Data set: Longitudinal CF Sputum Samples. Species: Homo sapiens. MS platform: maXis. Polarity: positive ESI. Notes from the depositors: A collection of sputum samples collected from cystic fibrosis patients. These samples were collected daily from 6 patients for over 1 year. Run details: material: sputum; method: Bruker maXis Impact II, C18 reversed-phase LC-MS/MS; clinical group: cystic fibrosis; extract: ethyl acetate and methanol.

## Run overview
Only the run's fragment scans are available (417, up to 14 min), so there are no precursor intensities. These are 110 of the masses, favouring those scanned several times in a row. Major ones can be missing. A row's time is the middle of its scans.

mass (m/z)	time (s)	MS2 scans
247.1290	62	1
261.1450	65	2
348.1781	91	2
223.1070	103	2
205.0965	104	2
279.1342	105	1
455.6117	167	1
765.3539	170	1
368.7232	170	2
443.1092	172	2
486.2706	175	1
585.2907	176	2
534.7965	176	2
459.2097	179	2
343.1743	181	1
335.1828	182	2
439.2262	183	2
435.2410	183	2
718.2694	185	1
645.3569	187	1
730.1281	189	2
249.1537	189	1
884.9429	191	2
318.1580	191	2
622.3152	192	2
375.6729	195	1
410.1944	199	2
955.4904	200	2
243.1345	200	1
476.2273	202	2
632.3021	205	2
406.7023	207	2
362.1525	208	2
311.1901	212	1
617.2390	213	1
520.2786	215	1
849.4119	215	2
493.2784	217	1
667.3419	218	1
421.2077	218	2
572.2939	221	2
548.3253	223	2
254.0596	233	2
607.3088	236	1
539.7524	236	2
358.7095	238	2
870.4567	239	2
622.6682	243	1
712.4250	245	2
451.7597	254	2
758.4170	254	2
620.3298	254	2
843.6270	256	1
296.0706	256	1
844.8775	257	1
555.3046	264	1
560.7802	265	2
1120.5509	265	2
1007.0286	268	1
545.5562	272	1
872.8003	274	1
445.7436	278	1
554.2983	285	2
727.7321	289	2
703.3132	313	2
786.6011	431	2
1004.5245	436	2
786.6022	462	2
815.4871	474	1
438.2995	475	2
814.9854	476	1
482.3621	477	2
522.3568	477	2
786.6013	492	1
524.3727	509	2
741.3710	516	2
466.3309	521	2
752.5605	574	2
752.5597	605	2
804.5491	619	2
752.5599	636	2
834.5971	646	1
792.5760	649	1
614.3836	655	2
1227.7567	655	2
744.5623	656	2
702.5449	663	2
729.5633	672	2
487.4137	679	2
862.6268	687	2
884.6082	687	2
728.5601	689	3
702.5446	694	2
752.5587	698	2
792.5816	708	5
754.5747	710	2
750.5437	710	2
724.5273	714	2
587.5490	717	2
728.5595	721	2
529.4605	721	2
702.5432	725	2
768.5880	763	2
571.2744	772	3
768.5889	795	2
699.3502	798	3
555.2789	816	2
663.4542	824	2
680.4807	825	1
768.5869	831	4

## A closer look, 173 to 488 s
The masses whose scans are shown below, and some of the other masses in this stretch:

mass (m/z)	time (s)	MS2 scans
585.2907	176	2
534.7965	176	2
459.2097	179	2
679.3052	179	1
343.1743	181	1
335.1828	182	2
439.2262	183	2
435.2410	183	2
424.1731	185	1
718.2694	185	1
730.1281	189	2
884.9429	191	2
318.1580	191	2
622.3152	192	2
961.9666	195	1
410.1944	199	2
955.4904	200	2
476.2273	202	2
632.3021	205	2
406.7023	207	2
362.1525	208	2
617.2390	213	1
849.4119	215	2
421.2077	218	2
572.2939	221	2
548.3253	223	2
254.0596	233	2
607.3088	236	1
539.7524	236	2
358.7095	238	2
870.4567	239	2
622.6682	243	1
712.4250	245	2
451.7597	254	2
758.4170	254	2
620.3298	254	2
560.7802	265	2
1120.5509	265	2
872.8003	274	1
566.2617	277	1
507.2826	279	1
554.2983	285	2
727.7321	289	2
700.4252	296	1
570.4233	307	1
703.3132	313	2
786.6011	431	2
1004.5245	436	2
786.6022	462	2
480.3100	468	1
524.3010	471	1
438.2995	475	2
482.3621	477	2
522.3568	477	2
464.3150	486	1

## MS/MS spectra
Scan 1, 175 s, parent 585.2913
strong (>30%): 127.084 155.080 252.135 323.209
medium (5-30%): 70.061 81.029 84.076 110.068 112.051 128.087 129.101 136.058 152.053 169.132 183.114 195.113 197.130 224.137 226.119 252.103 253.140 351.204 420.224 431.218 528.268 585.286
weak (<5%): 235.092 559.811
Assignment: Ion C25H41N6O10+, likely [M+H]+ of C25H40N6O10; structure open.
Chance of each structure for C25H40N6O10 [M+H]+:
  CC(C)C(NC(=O)C1CCCN1C(=O)C1CCCN1C(=O)CN)C(=O)NC(CO)C(=O)NC(CCC(=O)O)C(=O)O (in silico) (0.18)
  other (0.82)
Peaks:
  112.051: C4H6N3O+
  155.080: C7H11N2O2+
  183.114: C9H15N2O2+
  195.113: C10H15N2O2+
  197.130: C15H17+
  252.103: C16H14NO2+
  252.135: C12H18N3O3+
  431.218: C23H31N2O6+
  528.268: C23H38N5O9+ loss of C2H3NO
  585.286: precursor

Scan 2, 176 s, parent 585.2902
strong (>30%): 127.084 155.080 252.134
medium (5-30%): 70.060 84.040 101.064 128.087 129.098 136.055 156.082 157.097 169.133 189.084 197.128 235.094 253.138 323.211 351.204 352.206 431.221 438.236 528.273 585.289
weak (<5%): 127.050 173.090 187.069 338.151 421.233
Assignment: Ion C25H41N6O10+, likely [M+H]+ of C25H40N6O10; structure open.
Chance of each structure for C25H40N6O10 [M+H]+:
  CC(C)C(NC(=O)C1CCCN1C(=O)C1CCCN1C(=O)CN)C(=O)NC(CO)C(=O)NC(CCC(=O)O)C(=O)O (in silico) (0.18)
  other (0.82)
Peaks:
  127.050: C5H7N2O2+
  157.097: C7H13N2O2+
  169.133: C9H17N2O+
  197.128: C10H17N2O2+
  252.134: C12H18N3O3+
  323.211: C21H27N2O+
  585.289: precursor

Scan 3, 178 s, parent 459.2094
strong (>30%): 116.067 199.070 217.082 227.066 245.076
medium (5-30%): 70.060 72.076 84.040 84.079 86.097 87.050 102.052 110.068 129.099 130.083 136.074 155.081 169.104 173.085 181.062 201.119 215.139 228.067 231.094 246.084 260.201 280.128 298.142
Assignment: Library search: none. Formula: undetermined. By mass alone: 86.097 C5H12N+, 84.079 C5H10N+.

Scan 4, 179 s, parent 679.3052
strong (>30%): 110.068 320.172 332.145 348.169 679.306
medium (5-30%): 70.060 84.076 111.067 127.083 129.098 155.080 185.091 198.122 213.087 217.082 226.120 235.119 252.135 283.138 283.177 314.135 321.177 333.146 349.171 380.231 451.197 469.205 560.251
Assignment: Ion formula probably C29H43N8O11+.
Chance of each structure for C29H42N8O11 [M+H]+:
  CC(C)C(NC(=O)C1CCC(=O)N1)C(=O)NC(Cc1cnc[nH]1)C(=O)N1CCCC1C(=O)NC(CC(=O)O)C(=O)NC(C(=O)O)C(C)O (in silico) (0.11)
  other (0.89)
Peaks:
  111.067: C4H7N4+
  185.091: C8H13N2O3+
  198.122: C9H16N3O2+
  560.251: C23H38N5O11+
  679.306: precursor

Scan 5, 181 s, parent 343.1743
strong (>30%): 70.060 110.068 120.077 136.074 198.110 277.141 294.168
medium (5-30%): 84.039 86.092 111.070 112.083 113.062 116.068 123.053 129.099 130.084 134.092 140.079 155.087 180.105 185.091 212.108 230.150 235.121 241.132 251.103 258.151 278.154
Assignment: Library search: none. Formula: undetermined.

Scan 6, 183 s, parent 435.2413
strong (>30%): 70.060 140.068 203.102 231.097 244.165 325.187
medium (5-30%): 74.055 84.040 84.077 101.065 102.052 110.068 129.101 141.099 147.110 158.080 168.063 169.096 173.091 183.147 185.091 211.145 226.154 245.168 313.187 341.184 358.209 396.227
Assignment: Probably not a sample metabolite as such: magnesium adduct ion, MgC15H38N3O8Na+.

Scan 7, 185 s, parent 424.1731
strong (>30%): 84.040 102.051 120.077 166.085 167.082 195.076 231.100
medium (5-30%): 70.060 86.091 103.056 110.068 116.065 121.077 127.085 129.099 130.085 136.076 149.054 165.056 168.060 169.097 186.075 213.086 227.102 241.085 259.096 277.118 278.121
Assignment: The ion is C19H26N3O8+. Likely class: Polypeptides.
Peaks:
  120.077: C3H10N3O2+
  127.085: C6H11N2O+
  130.085: C6H12NO2+
  136.076: C8H10NO+
  149.054: C4H9N2O4+
  166.085: C9H12NO2+
  167.082: C8H11N2O2+
  168.060: C3H10N3O5+
  169.097: C8H13N2O2+
  186.075: C8H12NO4+
  195.076: C9H11N2O3+
  213.086: C9H13N2O4+
  227.102: C10H15N2O4+
  231.100: C14H15O3+
  241.085: C15H13O3+
  259.096: C15H15O4+
  277.118: C14H17N2O4+

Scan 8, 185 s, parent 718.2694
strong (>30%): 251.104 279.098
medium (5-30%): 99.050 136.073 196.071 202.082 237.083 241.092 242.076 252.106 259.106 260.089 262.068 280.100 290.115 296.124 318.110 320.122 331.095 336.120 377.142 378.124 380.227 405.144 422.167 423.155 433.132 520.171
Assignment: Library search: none. Tentative formulas, best first: C35H44NO15+ 0.21.

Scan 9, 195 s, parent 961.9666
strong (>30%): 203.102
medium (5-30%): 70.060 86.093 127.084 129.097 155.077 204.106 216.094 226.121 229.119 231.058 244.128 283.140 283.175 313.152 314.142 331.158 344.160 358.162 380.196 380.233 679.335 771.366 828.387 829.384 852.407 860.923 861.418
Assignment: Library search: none. Formula: undetermined.

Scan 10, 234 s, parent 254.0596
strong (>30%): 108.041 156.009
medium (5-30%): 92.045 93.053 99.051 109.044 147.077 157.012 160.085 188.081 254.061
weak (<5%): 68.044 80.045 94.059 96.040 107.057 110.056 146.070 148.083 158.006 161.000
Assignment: Ion C10H12N3O3S+, likely [M+H]+ of C10H11N3O3S; structure open. Likely class: Benzene and substituted derivatives.
Peaks:
  160.085: C9H10N3+ loss of CH2O3S
  188.081: C10H10N3O+ loss of H2O2S
  254.061: precursor

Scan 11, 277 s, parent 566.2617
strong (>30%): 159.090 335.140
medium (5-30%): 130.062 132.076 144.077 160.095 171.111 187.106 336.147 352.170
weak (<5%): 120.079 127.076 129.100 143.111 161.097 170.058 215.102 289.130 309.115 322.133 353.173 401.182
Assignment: Ion C29H36N5O7+, likely [M+H]+ of C29H35N5O7; structure open. Likely class: Polypeptides.
Chance of each structure for C29H35N5O7 [M+H]+:
  CC(C)C(NC(=O)C(N)CC(=O)O)C(=O)NC(Cc1c[nH]c2ccccc12)C(=O)NC(Cc1ccccc1)C(=O)O (in silico) (0.13)
  CC(C)C(N)C(=O)NC(CC(=O)O)C(=O)NC(Cc1c[nH]c2ccccc12)C(=O)NC(Cc1ccccc1)C(=O)O (in silico) (0.05)
  other (0.82)
Peaks:
  130.062: C4H8N3O2+
  132.076: C4H10N3O2+
  144.077: C5H10N3O2+
  159.090: C10H11N2+
  171.111: C8H15N2O2+
  187.106: C8H15N2O3+
  215.102: C9H15N2O4+
  335.140: C20H19N2O3+
  336.147: C18H18N5O2+
  352.170: C25H22NO+

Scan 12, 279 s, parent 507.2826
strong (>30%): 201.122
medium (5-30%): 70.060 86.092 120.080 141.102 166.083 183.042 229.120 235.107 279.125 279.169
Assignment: [M+H]+ of C25H38N4O7; a weak lead is CC(C)CC(NC(=O)C(NC(=O)C(N)CCC(=O)O)C(C)C)C(=O)NC(Cc1ccccc1)C(=O)O or something close to it. Likely class: Polypeptides.
Peaks:
  120.080: C8H10N+
  141.102: C7H13N2O+
  201.122: C9H17N2O3+
  235.107: C12H15N2O3+
  279.169: C15H23N2O3+

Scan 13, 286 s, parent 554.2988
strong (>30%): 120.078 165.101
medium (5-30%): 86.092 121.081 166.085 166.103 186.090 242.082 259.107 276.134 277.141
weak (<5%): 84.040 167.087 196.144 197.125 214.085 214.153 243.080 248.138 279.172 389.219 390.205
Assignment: Ion C29H40N5O6+, likely [M+H]+ of C29H39N5O6; structure open. Likely class: Polypeptides.
Chance of each structure for C29H39N5O6 [M+H]+:
  CC(C)CC(NC(=O)C(CCC(N)=O)NC(=O)C(N)Cc1ccccc1)C(=O)NC(Cc1ccccc1)C(=O)O (in silico) (0.11)
  CCC(C)C(NC(=O)C(CCC(N)=O)NC(=O)C(N)Cc1ccccc1)C(=O)NC(Cc1ccccc1)C(=O)O (in silico) (0.06)
  other (0.83)
Peaks:
  165.101: C9H13N2O+
  166.085: C9H12NO2+
  186.090: C12H12NO+
  197.125: C5H17N4O4+
  242.082: C14H12NO3+
  259.107: C14H15N2O3+
  276.134: C14H18N3O3+

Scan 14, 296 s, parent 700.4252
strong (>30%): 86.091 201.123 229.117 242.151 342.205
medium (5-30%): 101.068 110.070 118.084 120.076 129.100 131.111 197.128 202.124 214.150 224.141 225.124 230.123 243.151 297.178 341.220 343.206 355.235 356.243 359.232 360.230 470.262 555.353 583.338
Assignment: Ion C32H58N7O10+, likely [M+H]+ of C32H57N7O10; structure open. Likely class: Carboxylic acids and derivatives.
Peaks:
  110.070: C5H8N3+
  120.076: C3H10N3O2+
  197.128: C10H17N2O2+
  201.123: C9H17N2O3+
  224.141: C16H18N+
  225.124: C11H17N2O3+
  230.123: C8H16N5O3+
  243.151: C15H19N2O+
  359.232: C21H31N2O3+
  470.262: C21H36N5O7+
  583.338: C27H47N6O8+

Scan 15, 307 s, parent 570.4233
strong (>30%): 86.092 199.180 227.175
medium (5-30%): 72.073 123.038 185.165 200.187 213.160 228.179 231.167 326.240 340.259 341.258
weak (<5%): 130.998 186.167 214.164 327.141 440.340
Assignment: Ion C29H56N5O6+, likely [M+H]+ of C29H55N5O6; structure open.
Peaks:
  185.165: C10H21N2O+
  199.180: C11H23N2O+
  200.187: C9H22N5+
  213.160: C11H21N2O2+
  227.175: C12H23N2O2+
  326.240: C12H32N5O5+
  340.259: C18H34N3O3+

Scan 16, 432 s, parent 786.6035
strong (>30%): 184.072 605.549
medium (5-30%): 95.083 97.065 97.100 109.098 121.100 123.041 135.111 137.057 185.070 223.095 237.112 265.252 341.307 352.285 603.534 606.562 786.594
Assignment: Level 3: PC 36:2 | C44H84NO8P | [M+H]+. Only the total of carbons and double bonds is known.
Peaks:
  97.065: C6H9O+
  97.100: C7H13+
  121.100: C9H13+
  184.072: C5H15NO4P+
  223.095: C12H15O4+
  237.112: C13H17O4+
  265.252: C18H33O+
  352.285: C21H38NO3+
  603.534: C39H71O4+
  605.549: C39H73O4+
  786.594: precursor

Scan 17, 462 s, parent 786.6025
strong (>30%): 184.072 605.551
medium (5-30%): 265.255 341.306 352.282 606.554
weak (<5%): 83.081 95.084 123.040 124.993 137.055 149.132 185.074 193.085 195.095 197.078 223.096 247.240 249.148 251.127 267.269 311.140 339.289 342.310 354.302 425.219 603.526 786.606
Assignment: PC 36:2, C44H84NO8P, [M+H]+; phosphatidylcholine by its class-specific fragments.
Peaks:
  184.072: C5H15NO4P+
  267.269: C18H35O+
  341.306: C21H41O3+
  352.282: C21H38NO3+
  605.551: C39H73O4+
  786.606: precursor

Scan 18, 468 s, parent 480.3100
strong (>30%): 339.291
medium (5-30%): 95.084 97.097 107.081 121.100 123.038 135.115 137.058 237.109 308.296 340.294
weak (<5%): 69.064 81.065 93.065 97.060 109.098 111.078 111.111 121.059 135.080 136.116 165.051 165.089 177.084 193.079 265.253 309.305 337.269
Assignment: lysophosphatidylethanolamine; LPE 18:1; C23H46NO7P; [M+H]+.
Peaks:
  121.100: C9H13+
  137.058: C8H9O2+
  237.109: C13H17O4+
  265.253: C18H33O+
  308.296: C20H38NO+
  339.291: C21H39O3+

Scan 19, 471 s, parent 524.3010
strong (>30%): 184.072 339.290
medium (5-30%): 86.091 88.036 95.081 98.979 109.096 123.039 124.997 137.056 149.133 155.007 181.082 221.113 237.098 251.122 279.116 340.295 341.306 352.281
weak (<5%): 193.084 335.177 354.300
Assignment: [M+H]+ of LPS 18:1, C24H46NO9P.
Peaks:
  149.133: C11H17+
  184.072: C5H15NO4P+
  193.084: C11H13O3+
  339.290: C21H39O3+
  341.306: C21H41O3+
  352.281: C21H38NO3+
  354.300: C21H40NO3+

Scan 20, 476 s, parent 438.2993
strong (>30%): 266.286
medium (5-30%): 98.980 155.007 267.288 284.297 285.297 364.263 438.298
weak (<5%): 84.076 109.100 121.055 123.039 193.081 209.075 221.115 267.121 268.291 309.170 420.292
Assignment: Ion C21H45NO6P+, likely [M+H]+ of C21H44NO6P; structure open. Likely class: Glycerophospholipids.
Peaks:
  266.286: C18H36N+
  284.297: C18H38NO+
  364.263: C18H39NO4P+ loss of C3H6O2
  438.298: precursor

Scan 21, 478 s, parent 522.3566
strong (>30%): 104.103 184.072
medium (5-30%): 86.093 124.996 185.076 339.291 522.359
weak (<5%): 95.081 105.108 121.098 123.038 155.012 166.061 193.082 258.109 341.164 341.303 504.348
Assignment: The ion is C26H53NO7P+. Likely class: Glycerophospholipids.
Peaks:
  184.072: C5H15NO4P+
  341.303: C21H41O3+
  522.359: precursor

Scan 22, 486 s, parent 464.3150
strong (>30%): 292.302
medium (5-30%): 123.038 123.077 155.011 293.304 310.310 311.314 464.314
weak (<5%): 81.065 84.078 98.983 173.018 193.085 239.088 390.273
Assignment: Ion C23H47NO6P+, likely [M+H]+ of C23H46NO6P; structure open. Likely class: Glycerophospholipids.
Chance of each structure for C23H46NO6P [M+H]+:
  CCCCCC=CCC=CCCCCCCCCNCCOP(=O)(O)OCC(O)CO (in silico) (0.14)
  other (0.86)
Peaks:
  98.983: H4O4P+
  155.011: C3H8O5P+
  193.085: C11H13O3+
  292.302: C20H38N+
  310.310: C20H40NO+
  390.273: C20H41NO4P+ loss of C3H6O2
  464.314: precursor

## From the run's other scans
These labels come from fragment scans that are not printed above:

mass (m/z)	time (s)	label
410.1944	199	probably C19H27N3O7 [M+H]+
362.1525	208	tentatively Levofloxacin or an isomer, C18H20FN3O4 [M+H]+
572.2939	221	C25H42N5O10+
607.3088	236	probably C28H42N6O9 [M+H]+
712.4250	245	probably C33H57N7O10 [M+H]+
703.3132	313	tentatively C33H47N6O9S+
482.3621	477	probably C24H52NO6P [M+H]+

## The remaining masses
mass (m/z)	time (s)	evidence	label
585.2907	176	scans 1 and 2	probably C25H40N6O10 [M+H]+
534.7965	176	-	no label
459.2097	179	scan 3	no label
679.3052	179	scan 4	tentatively C29H43N8O11+
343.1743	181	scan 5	no label
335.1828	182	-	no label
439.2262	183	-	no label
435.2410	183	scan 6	probably a magnesium adduct ion
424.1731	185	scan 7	C19H26N3O8+
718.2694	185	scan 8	no label
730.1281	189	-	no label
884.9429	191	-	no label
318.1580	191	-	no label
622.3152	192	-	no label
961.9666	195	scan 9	no label
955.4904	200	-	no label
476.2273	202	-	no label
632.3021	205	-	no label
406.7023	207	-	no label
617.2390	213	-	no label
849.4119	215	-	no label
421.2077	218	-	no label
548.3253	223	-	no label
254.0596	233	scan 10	probably C10H11N3O3S [M+H]+
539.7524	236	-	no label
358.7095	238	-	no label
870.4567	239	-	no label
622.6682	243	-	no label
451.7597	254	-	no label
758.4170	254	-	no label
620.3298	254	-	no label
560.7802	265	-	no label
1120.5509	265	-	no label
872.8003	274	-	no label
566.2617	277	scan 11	probably C29H35N5O7 [M+H]+
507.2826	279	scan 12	tentatively CC(C)CC(NC(=O)C(NC(=O)C(N)CCC(=O)O)C(C)C)C(=O)NC(Cc1ccccc1)C(=O)O or an isomer, C25H38N4O7 [M+H]+
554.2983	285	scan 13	probably C29H39N5O6 [M+H]+
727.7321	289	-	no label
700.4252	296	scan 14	probably C32H57N7O10 [M+H]+
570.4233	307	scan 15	probably C29H55N5O6 [M+H]+
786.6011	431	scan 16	PC 36:2, C44H84NO8P [M+H]+
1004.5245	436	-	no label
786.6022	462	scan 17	PC 36:2, C44H84NO8P [M+H]+
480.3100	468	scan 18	LPE 18:1, C23H46NO7P [M+H]+
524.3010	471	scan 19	LPS 18:1, C24H46NO9P [M+H]+
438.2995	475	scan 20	probably C21H44NO6P [M+H]+
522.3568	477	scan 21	C26H53NO7P+
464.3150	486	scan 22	probably C23H46NO6P [M+H]+